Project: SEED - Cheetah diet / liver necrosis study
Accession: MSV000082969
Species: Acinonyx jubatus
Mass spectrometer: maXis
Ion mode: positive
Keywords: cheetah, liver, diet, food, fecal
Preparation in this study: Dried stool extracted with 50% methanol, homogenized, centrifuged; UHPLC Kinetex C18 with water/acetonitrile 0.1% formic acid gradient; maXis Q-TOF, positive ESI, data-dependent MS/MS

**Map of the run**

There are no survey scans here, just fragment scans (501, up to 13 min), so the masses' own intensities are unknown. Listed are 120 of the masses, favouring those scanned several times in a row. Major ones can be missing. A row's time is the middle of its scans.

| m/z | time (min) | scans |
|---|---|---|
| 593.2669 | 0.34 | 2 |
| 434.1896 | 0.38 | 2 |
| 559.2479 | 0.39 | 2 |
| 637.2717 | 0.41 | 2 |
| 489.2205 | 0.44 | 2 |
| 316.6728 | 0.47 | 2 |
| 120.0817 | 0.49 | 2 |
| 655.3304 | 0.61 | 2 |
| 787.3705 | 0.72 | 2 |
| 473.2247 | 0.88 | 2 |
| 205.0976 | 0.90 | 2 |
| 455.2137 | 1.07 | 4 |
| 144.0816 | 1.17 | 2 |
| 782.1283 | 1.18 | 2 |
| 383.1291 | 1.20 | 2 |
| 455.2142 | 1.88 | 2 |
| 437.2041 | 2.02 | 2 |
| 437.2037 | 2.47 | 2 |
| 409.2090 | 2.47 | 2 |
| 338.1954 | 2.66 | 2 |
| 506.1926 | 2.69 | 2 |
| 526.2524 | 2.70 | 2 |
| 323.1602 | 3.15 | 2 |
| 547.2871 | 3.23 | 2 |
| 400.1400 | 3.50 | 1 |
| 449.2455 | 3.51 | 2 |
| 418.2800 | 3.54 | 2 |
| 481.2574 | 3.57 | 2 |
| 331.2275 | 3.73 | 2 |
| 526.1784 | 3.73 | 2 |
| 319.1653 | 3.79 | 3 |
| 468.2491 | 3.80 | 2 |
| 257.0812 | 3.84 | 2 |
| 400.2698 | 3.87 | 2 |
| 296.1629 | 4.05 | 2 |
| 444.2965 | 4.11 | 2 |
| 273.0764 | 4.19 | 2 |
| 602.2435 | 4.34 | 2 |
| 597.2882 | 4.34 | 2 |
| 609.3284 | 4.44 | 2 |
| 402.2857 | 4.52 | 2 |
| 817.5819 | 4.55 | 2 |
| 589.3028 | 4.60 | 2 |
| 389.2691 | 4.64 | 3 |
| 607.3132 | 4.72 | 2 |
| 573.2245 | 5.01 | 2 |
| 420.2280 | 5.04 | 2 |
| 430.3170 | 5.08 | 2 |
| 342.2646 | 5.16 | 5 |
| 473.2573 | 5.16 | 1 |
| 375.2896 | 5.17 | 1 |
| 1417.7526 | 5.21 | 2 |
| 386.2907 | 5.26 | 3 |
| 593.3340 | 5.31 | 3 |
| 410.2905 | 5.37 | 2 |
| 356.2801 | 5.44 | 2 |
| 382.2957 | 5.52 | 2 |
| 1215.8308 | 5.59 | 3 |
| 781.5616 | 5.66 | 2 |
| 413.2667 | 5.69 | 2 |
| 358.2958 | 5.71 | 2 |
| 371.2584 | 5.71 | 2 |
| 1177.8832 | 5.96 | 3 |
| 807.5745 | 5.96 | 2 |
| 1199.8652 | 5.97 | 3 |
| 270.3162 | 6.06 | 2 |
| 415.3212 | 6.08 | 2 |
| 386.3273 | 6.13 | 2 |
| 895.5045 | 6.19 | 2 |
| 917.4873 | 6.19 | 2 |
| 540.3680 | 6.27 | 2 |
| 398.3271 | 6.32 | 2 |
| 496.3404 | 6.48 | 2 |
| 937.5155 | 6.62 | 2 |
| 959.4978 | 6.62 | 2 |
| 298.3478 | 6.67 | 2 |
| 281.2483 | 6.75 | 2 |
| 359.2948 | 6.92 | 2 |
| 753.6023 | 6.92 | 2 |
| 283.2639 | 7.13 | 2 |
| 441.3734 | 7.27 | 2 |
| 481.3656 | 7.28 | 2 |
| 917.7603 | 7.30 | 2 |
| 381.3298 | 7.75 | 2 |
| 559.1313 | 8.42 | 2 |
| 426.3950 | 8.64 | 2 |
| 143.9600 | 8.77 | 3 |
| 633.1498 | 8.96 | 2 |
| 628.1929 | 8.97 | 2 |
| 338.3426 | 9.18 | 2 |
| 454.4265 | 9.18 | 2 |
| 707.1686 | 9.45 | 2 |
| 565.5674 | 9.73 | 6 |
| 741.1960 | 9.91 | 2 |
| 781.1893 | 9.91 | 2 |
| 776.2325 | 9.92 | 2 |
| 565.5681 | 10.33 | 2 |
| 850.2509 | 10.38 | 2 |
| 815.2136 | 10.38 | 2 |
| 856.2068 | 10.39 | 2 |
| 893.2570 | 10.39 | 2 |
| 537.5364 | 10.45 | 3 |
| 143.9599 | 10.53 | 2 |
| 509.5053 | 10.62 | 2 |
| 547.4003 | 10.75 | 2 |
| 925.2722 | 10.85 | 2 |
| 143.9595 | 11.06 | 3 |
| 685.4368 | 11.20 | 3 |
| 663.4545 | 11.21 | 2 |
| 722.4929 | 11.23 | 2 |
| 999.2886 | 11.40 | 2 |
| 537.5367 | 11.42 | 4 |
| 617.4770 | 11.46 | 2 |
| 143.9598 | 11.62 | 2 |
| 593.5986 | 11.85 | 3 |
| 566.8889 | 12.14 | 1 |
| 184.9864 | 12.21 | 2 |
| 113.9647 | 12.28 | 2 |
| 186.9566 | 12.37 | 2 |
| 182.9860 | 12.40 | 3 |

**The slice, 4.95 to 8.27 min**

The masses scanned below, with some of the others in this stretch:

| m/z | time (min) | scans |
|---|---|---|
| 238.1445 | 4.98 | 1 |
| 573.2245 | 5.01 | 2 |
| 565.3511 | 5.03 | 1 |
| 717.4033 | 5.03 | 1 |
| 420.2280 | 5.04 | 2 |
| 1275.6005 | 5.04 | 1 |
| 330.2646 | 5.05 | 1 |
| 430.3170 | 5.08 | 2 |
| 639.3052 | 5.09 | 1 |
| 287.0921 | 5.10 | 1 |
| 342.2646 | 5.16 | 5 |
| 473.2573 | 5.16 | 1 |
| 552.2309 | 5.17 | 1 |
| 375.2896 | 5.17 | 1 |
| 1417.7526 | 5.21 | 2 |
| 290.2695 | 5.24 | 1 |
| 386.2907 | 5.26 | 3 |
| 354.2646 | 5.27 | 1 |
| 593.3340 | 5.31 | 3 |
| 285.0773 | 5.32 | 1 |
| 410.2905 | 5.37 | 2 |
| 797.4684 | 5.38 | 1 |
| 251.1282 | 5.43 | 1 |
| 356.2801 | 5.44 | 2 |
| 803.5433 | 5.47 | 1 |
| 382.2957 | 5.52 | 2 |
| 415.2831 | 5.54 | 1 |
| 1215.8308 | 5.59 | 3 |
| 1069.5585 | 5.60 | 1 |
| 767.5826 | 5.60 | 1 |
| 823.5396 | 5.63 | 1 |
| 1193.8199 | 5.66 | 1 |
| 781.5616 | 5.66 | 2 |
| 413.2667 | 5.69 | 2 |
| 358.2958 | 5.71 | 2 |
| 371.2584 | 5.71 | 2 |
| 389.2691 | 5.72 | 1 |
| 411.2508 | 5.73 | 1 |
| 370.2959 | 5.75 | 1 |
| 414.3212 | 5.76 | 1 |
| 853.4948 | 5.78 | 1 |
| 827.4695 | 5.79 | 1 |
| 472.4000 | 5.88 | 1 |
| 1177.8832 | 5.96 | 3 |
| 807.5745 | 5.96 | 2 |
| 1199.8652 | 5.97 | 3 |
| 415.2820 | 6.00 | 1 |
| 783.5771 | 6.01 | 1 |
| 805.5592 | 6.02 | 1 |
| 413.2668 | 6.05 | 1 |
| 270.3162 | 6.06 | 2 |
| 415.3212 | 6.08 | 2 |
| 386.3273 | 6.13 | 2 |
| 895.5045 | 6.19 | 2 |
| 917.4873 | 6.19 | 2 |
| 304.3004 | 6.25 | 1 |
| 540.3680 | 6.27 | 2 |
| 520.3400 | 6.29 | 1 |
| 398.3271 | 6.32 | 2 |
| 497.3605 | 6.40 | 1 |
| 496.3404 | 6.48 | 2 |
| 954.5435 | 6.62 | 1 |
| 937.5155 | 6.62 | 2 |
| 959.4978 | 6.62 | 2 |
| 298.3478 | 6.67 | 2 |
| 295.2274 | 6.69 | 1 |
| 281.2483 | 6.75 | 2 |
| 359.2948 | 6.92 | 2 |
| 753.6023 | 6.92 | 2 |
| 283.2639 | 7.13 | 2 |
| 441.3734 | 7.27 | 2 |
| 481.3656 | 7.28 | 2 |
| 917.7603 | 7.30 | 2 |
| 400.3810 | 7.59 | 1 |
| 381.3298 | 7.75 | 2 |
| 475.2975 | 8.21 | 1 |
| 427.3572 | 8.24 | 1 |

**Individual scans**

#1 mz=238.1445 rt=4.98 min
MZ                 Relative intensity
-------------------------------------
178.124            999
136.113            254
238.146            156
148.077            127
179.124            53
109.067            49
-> Losses from the precursor: C2H4O2 to 178.124. C13H20NO3+; most likely C13H19NO3 as [M+H]+. No structure assigned.

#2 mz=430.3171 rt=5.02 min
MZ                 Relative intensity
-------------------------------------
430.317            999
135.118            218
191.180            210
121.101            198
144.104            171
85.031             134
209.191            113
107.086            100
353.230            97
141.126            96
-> Best ion formula, uncertain: C23H44NO6+. A better scan would help confirm this.

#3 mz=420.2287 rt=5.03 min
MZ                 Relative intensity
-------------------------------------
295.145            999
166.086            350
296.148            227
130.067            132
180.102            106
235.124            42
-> Best ion formula, uncertain: C25H30N3O3+.

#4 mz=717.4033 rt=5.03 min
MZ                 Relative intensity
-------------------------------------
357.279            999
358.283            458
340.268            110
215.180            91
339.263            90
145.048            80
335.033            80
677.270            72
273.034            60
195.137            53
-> Best ion formula, uncertain: C36H61O14+. Another ion of the same compound would help confirm this.

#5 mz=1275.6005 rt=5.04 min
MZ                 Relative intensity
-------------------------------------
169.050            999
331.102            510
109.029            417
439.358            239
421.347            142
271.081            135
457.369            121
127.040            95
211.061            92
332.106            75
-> Likely Soyasaponin Af, CC(=O)OCC1OC(OC2C(O)COC(OC3C(O)C(C)(C)CC4C5=CCC6C7(C)CCC(OC8OC(C(=O)O)C(O)C(O)C8OC8OC(CO)C(O)C(O)C8O)C(C)(CO)C7CCC6(C)C5(C)CCC43C)C2O)C(OC(C)=O)C(OC(C)=O)C1OC(C)=O or a close isomer (C61H94O28, [M+H]+). Likely class: Organooxygen compounds.

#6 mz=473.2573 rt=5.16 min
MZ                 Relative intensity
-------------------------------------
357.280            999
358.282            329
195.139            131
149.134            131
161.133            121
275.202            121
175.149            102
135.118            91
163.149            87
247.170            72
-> Peaks explained: 195.139 C12H19O2+, 161.133 C12H17+, 149.134 C11H17+. Ion formula C24H41O7S+; adduct and structure open.

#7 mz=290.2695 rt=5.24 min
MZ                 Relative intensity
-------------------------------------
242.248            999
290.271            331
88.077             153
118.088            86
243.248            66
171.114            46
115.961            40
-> Best ion formula, uncertain: C16H36NO3+. Another ion of the same compound would help confirm this.

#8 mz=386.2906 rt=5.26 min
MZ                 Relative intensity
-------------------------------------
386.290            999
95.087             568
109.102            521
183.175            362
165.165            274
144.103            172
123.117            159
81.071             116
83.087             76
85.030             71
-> C21H40NO5+; most likely C21H39NO5 as [M+H]+. No structure assigned.

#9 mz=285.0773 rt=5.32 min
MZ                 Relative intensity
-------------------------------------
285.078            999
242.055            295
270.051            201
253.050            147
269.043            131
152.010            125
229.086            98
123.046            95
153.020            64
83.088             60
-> Best ion formula, uncertain: C16H13O5+.

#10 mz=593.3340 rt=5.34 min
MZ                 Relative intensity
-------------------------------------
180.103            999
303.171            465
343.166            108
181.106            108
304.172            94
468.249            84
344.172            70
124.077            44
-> Assigned ions: 468.249 C26H34N3O5+, 343.166 C19H23N2O4+, 303.171 C17H23N2O3+, 180.103 C10H14NO2+. Tentatively Urobilinogen, CCC1=C(C)C(Cc2[nH]c(Cc3[nH]c(CC4NC(=O)C(C)=C4CC)c(C)c3CCC(=O)O)c(CCC(=O)O)c2C)NC1=O (C33H44N4O6, [M+H]+). Likely class: Tetrapyrroles and derivatives.
Ranked candidates for C33H44N4O6 [M+H]+:
- Urobilinogen, CCC1=C(C)C(Cc2[nH]c(Cc3[nH]c(CC4NC(=O)C(C)=C4CC)c(C)c3CCC(=O)O)c(CCC(=O)O)c2C)NC1=O, p=69%
- CCC1=C(C)C(Cc2[nH]c(Cc3[nH]c(CC4NC(=O)C(CC)=C4C)c(C)c3CCC(=O)O)c(CCC(=O)O)c2C)NC1=O, p=6%
- other, p=25%

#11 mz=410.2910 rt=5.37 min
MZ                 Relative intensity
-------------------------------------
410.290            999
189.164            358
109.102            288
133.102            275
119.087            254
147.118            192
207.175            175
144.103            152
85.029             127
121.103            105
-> C23H40NO5+; most likely C23H39NO5 as [M+H]+. No structure assigned.

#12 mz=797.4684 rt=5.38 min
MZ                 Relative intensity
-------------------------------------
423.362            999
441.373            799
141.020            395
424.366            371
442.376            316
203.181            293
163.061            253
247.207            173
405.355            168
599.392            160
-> Ion formula C42H69O14+; adduct and structure open.

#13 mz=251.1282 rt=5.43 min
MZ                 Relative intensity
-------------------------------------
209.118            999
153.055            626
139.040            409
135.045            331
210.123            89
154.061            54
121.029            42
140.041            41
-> Losses from the precursor: C2H2O to 209.118. C14H19O4+; most likely C14H18O4 as [M+H]+. No structure assigned.

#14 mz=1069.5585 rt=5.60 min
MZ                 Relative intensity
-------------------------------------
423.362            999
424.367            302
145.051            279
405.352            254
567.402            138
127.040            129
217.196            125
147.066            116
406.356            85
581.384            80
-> Ion formula C54H85O21+; adduct and structure open.

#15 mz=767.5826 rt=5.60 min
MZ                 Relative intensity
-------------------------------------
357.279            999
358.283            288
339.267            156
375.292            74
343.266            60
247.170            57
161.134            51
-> C48H79O7+; most likely C48H78O7 as [M+H]+. No structure assigned.
Ranked candidates for C48H78O7 [M+H]+:
- CC(CCC(=O)OC1CCC2(C)C(C1)CC(O)C1C2CCC2(C)C(C(C)CCC(=O)O)CCC12)C1CCC2C3C(O)CC4CC(O)CCC4(C)C3CCC12C, p=12%
- CC(CCC(=O)OC1CCC2(C)C(CCC3C2CC(O)C2(C)C(C(C)CCC(=O)O)CCC32)C1)C1CCC2C3CCC4CC(O)CCC4(C)C3CC(O)C12C, p=8%
- CC(CCC(=O)O)C1CCC2C3C(O)CC4CC(OC(=O)CCC(C)C5CCC6C7CCC8CC(O)CCC8(C)C7CC(O)C56C)CCC4(C)C3CCC12C, p=3%
- CC(CCC(=O)OC1CCC2(C)C(C1)CC(O)C1C2CCC2(C)C(C(C)CCC(=O)O)CCC12)C1CCC2C3CC(O)C4CC(O)CCC4(C)C3CCC12C, p=3%
- CC(CCC(=O)OC1CC2CC(O)CCC2(C)C2CCC3(C)C(C(C)CCC(=O)O)CCC3C12)C1CCC2C3C(O)CC4CC(O)CCC4(C)C3CCC12C, p=3%
- other, p=71%

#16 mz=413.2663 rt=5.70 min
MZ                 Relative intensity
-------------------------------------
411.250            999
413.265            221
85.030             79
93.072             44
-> Ion formula C24H38NaO4+; adduct and structure open. A better scan would help confirm this.

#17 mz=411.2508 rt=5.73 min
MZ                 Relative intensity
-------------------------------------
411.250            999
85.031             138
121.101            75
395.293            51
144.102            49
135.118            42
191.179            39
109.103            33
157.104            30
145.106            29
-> Ion formula C24H36NaO4+; adduct and structure open. A better scan would help confirm this.

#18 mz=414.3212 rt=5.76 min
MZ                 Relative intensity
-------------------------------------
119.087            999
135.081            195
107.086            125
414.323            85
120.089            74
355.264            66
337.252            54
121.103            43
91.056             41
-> Best ion formula, uncertain: C23H44NO5+.

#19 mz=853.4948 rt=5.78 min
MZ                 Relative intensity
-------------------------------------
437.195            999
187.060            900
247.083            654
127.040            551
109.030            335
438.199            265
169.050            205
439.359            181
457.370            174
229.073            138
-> C45H73O15+; most likely C45H72O15 as [M+H]+. No structure assigned.

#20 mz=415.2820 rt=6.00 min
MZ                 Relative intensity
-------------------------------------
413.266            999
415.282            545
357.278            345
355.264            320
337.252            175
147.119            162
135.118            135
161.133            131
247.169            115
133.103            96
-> Losses from the precursor: C2H4O2 to 355.264. Fragment formulas: 357.278 C22H38NaO2+, 337.252 C22H34NaO+, 247.169 C14H24NaO2+, 161.133 C12H17+, 147.119 C11H15+, 135.118 C10H15+. Ion formula C24H40NaO4+; adduct and structure open.

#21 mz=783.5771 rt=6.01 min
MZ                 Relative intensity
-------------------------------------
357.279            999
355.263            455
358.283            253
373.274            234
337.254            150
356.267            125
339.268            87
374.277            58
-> Assigned ions: 373.274 C24H37O3+, 357.279 C24H37O2+, 355.263 C24H35O2+, 337.254 C24H33O+. [M+H]+ of C48H78O8; a weak lead is CC(CCC(=O)O)C1CCC2C3C(O)CC4CC(OC(=O)CCC(C)C5CCC6C7C(O)CC8CC(O)CCC8(C)C7CC(O)C56C)CCC4(C)C3CCC12C or something close to it.
Ranked candidates for C48H78O8 [M+H]+:
- CC(CCC(=O)O)C1CCC2C3C(O)CC4CC(OC(=O)CCC(C)C5CCC6C7C(O)CC8CC(O)CCC8(C)C7CC(O)C56C)CCC4(C)C3CCC12C, p=38%
- CC(CCC(=O)OC1CCC2(C)C(C1)CC(O)C1C2CC(O)C2(C)C(C(C)CCC(=O)O)CCC12)C1CCC2C3CCC4CC(O)CCC4(C)C3CC(O)C12C, p=10%
- CC(CCC(=O)OC1CCC2(C)C(C1)CC(O)C1C2CC(O)C2(C)C(C(C)CCC(=O)O)CCC12)C1CCC2C3C(O)CC4CC(O)CCC4(C)C3CCC12C, p=7%
- other, p=45%

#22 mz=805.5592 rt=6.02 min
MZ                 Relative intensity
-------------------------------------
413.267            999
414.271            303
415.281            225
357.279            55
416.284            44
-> Appears at about the same time as scan 21, and the two masses fit one molecule, C48H78O8, as [M+H]+ there and [M+Na]+ here. [M+Na]+ of C48H78O8; a weak lead is CC(CCC(=O)O)C1CCC2C3C(O)CC4CC(OC(=O)CCC(C)C5CCC6C7C(O)CC8CC(O)CCC8(C)C7CC(O)C56C)CCC4(C)C3CCC12C or something close to it. Another ion of the same compound would help confirm this.

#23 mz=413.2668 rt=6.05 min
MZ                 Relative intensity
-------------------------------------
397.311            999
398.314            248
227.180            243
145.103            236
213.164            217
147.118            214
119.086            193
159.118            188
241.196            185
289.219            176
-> Assigned ions: 227.180 C17H23+, 213.164 C16H21+, 147.118 C11H15+, 145.103 C11H13+. C24H38NaO4+; most likely C24H38O4 as [M+Na]+. No structure assigned. Likely class: Steroids and steroid derivatives.
Ranked candidates for C24H38O4 [M+Na]+:
- Apocholic acid, CC(CCC(=O)O)C1CCC2=C3CCC4CC(O)CCC4(C)C3CC(O)C21C, p=29%
- 7alpha,12alpha-Dihydroxy-5beta-chol-2-en-24-oic Acid, CC(CCC(=O)O)C1CCC2C3C(O)CC4CC=CCC4(C)C3CC(O)C12C, p=5%
- other, p=66%

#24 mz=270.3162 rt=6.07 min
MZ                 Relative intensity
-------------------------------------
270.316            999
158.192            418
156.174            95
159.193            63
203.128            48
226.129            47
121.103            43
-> Ion formula C18H40N+; adduct and structure open. A better scan would help confirm this.

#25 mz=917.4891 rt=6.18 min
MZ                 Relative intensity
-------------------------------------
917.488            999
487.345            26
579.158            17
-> C47H74NaO16+; most likely C47H74O16 as [M+Na]+. No structure assigned. Another ion of the same compound would help confirm this.

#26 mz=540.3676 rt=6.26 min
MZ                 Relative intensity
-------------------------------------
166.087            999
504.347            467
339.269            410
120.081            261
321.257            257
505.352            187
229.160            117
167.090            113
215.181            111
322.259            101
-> Losses from the precursor: 2 H2O to 504.347. Likely Phe-DCA, CC(CCC(=O)NC(Cc1ccccc1)C(=O)O)C1CCC2C3CCC4CC(O)CCC4(C)C3CC(O)C12C (C33H49NO5, [M+H]+).
Ranked candidates for C33H49NO5 [M+H]+:
- Phe-DCA, CC(CCC(=O)NC(Cc1ccccc1)C(=O)O)C1CCC2C3CCC4CC(O)CCC4(C)C3CC(O)C12C, p=72%
- Phenylalanine conjugated chenodeoxycholic acid, CC(CCC(=O)NC(Cc1ccccc1)C(=O)O)C1CCC2C3C(O)CC4CC(O)CCC4(C)C3CCC12C, p=4%
- other, p=24%

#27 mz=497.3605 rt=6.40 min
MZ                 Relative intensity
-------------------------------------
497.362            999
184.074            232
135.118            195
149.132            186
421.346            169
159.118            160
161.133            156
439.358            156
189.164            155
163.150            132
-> Fragments with one fitting formula: 163.150 C12H19+, 161.133 C12H17+, 159.118 C12H15+, 149.132 C11H17+, 135.118 C10H15+.

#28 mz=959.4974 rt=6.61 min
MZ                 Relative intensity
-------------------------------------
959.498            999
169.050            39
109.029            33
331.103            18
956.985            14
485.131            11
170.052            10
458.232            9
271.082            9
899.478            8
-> Losses from the precursor: C2H4O2 to 899.478. C49H76NaO17+; most likely C49H76O17 as [M+Na]+. No structure assigned. Another ion of the same compound would help confirm this.

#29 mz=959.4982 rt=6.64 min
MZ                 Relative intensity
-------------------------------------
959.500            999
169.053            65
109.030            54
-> Ion formula C49H76NaO17+; adduct and structure open. Another ion of the same compound would help confirm this.

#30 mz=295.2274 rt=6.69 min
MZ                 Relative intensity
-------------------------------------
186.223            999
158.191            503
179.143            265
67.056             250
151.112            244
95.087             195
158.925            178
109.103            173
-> Best ion formula, uncertain: C18H31O3+. A better scan would help confirm this. Much of the strong signal is not assigned to this ion.

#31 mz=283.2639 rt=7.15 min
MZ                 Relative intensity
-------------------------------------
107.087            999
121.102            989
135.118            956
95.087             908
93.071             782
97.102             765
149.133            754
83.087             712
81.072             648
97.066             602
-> C18H35O2+; most likely C18H34O2 as [M+H]+. No structure assigned. Likely class: Fatty Acyls.

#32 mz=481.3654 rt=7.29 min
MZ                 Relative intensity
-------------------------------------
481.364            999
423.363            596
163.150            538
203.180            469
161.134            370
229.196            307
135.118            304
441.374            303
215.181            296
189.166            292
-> Fragments with one fitting formula: 163.150 C12H19+, 161.134 C12H17+, 135.118 C10H15+. Candidate ion formulas, none certain: C30H50NaO3+ 0.20; C32H49O3+ 0.15.

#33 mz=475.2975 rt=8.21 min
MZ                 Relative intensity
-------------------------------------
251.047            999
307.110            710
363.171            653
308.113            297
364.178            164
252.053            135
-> Tentatively bis(2,4-ditert-butylphenyl) hydrogen phosphate, CC(C)(C)c1ccc(OP(=O)(O)Oc2ccc(C(C)(C)C)cc2C(C)(C)C)c(C(C)(C)C)c1 (C28H43O4P, [M+H]+). A better scan would help confirm this.
Ranked candidates for C28H43O4P [M+H]+:
- bis(2,4-ditert-butylphenyl) hydrogen phosphate, CC(C)(C)c1ccc(OP(=O)(O)Oc2ccc(C(C)(C)C)cc2C(C)(C)C)c(C(C)(C)C)c1, p=54%
- other, p=46%

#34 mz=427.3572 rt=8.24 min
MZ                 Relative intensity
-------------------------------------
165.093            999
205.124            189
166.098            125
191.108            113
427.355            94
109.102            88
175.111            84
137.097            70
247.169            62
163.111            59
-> Best ion formula, uncertain: C29H47O2+. A better scan would help confirm this. Much of the strong signal is not assigned to this ion.

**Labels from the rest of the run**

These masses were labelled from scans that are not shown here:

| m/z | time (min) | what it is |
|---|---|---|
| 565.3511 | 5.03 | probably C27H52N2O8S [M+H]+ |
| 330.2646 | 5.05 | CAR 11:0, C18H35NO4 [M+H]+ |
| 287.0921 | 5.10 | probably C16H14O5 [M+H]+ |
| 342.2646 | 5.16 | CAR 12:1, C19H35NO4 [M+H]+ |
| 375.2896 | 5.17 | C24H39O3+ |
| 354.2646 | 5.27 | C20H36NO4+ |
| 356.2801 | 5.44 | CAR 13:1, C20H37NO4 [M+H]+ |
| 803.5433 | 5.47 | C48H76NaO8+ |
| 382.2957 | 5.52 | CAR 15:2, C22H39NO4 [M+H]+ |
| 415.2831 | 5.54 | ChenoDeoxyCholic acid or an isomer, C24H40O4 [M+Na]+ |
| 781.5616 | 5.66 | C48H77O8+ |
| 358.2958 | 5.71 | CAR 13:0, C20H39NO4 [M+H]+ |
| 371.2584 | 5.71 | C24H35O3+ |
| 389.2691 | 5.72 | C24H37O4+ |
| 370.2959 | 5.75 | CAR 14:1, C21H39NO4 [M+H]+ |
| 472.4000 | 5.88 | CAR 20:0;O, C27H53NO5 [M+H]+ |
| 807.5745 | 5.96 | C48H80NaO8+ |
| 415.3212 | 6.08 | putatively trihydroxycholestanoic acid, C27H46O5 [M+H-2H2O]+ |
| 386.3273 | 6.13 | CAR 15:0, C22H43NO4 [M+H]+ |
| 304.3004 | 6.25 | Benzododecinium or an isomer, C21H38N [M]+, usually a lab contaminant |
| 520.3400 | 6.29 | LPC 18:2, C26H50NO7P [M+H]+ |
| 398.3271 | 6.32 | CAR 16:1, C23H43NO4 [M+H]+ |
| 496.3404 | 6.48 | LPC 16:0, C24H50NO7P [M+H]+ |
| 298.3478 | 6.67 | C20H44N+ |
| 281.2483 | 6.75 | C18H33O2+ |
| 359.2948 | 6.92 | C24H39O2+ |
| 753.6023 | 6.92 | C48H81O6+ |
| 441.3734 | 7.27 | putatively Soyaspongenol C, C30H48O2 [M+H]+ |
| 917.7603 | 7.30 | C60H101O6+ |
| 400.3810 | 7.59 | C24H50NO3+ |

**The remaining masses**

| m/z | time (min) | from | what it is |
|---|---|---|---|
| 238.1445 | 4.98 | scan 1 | probably C13H19NO3 [M+H]+ |
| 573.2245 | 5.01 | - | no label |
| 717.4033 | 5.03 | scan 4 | tentatively C36H61O14+ |
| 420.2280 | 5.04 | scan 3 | tentatively C25H30N3O3+ |
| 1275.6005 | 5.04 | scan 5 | likely Soyasaponin Af or an isomer, C61H94O28 [M+H]+ |
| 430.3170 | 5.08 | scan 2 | tentatively C23H44NO6+ |
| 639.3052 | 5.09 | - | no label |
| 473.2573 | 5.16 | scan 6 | probably C24H41O7S+ |
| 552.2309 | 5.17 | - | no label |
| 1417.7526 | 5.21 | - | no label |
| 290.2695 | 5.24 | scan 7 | tentatively C16H36NO3+ |
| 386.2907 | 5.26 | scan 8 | probably C21H39NO5 [M+H]+ |
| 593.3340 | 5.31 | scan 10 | tentatively Urobilinogen, C33H44N4O6 [M+H]+ |
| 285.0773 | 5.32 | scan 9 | tentatively C16H13O5+ |
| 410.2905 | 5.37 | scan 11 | probably C23H39NO5 [M+H]+ |
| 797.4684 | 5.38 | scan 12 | C42H69O14+ |
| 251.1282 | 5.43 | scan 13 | probably C14H18O4 [M+H]+ |
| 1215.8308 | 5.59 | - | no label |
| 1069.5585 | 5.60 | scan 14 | probably C54H85O21+ |
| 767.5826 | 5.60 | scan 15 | probably C48H78O7 [M+H]+ |
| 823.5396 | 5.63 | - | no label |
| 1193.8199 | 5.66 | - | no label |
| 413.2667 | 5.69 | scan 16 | probably C24H38NaO4+ |
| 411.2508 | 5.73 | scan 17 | probably C24H36NaO4+ |
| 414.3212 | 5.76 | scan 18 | tentatively C23H44NO5+ |
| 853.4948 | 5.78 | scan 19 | probably C45H72O15 [M+H]+ |
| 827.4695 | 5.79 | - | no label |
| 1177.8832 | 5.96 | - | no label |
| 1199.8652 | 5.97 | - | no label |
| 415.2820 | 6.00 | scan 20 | C24H40NaO4+ |
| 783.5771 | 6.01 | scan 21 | tentatively CC(CCC(=O)O)C1CCC2C3C(O)CC4CC(OC(=O)CCC(C)C5CCC6C7C(O)CC8CC(O)CCC8(C)C7CC(O)C56C)CCC4(C)C3CCC12C or an isomer, C48H78O8 [M+H]+ |
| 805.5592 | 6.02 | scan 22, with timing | probably [M+Na]+ of the molecule that gives 783.5771 (C48H78O8) |
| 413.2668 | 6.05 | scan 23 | probably C24H38O4 [M+Na]+ |
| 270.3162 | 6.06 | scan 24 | probably C18H40N+ |
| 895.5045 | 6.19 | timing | probably [M+H]+ of the molecule that gives 917.4873 (C47H74O16) |
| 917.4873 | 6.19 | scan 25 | probably C47H74O16 [M+Na]+ |
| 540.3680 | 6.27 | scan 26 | likely Phe-DCA, C33H49NO5 [M+H]+ |
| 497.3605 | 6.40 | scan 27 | no label |
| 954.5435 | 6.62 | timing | probably [M+NH4]+ of the molecule that gives 959.4978 (C49H76O17) |
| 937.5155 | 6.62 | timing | probably [M+H]+ of the molecule that gives 959.4978 (C49H76O17) |
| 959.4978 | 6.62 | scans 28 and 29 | probably C49H76O17 [M+Na]+ |
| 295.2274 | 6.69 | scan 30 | tentatively C18H31O3+ (the spectrum may be mixed) |
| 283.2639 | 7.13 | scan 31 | probably C18H34O2 [M+H]+ |
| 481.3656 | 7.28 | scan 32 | no label |
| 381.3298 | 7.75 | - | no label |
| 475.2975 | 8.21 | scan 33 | tentatively bis(2,4-ditert-butylphenyl) hydrogen phosphate, C28H43O4P [M+H]+, usually a lab contaminant |
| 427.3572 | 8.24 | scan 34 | tentatively C29H47O2+ (the spectrum may be mixed) |

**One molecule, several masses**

- At 6.01 min, 2 masses probably come from one molecule, tentatively CC(CCC(=O)O)C1CCC2C3C(O)CC4CC(OC(=O)CCC(C)C5CCC6C7C(O)CC8CC(O)CCC8(C)C7CC(O)C56C)CCC4(C)C3CCC12C or an isomer (C48H78O8): 783.5771 [M+H]+ and 805.5592 [M+Na]+.
- At 6.19 min, 2 masses probably come from one molecule, C47H74O16: 917.4873 [M+Na]+ and 895.5045 [M+H]+.
- At 6.62 min, 3 masses probably come from one molecule, C49H76O17: 959.4978 [M+Na]+, 937.5155 [M+H]+ and 954.5435 [M+NH4]+.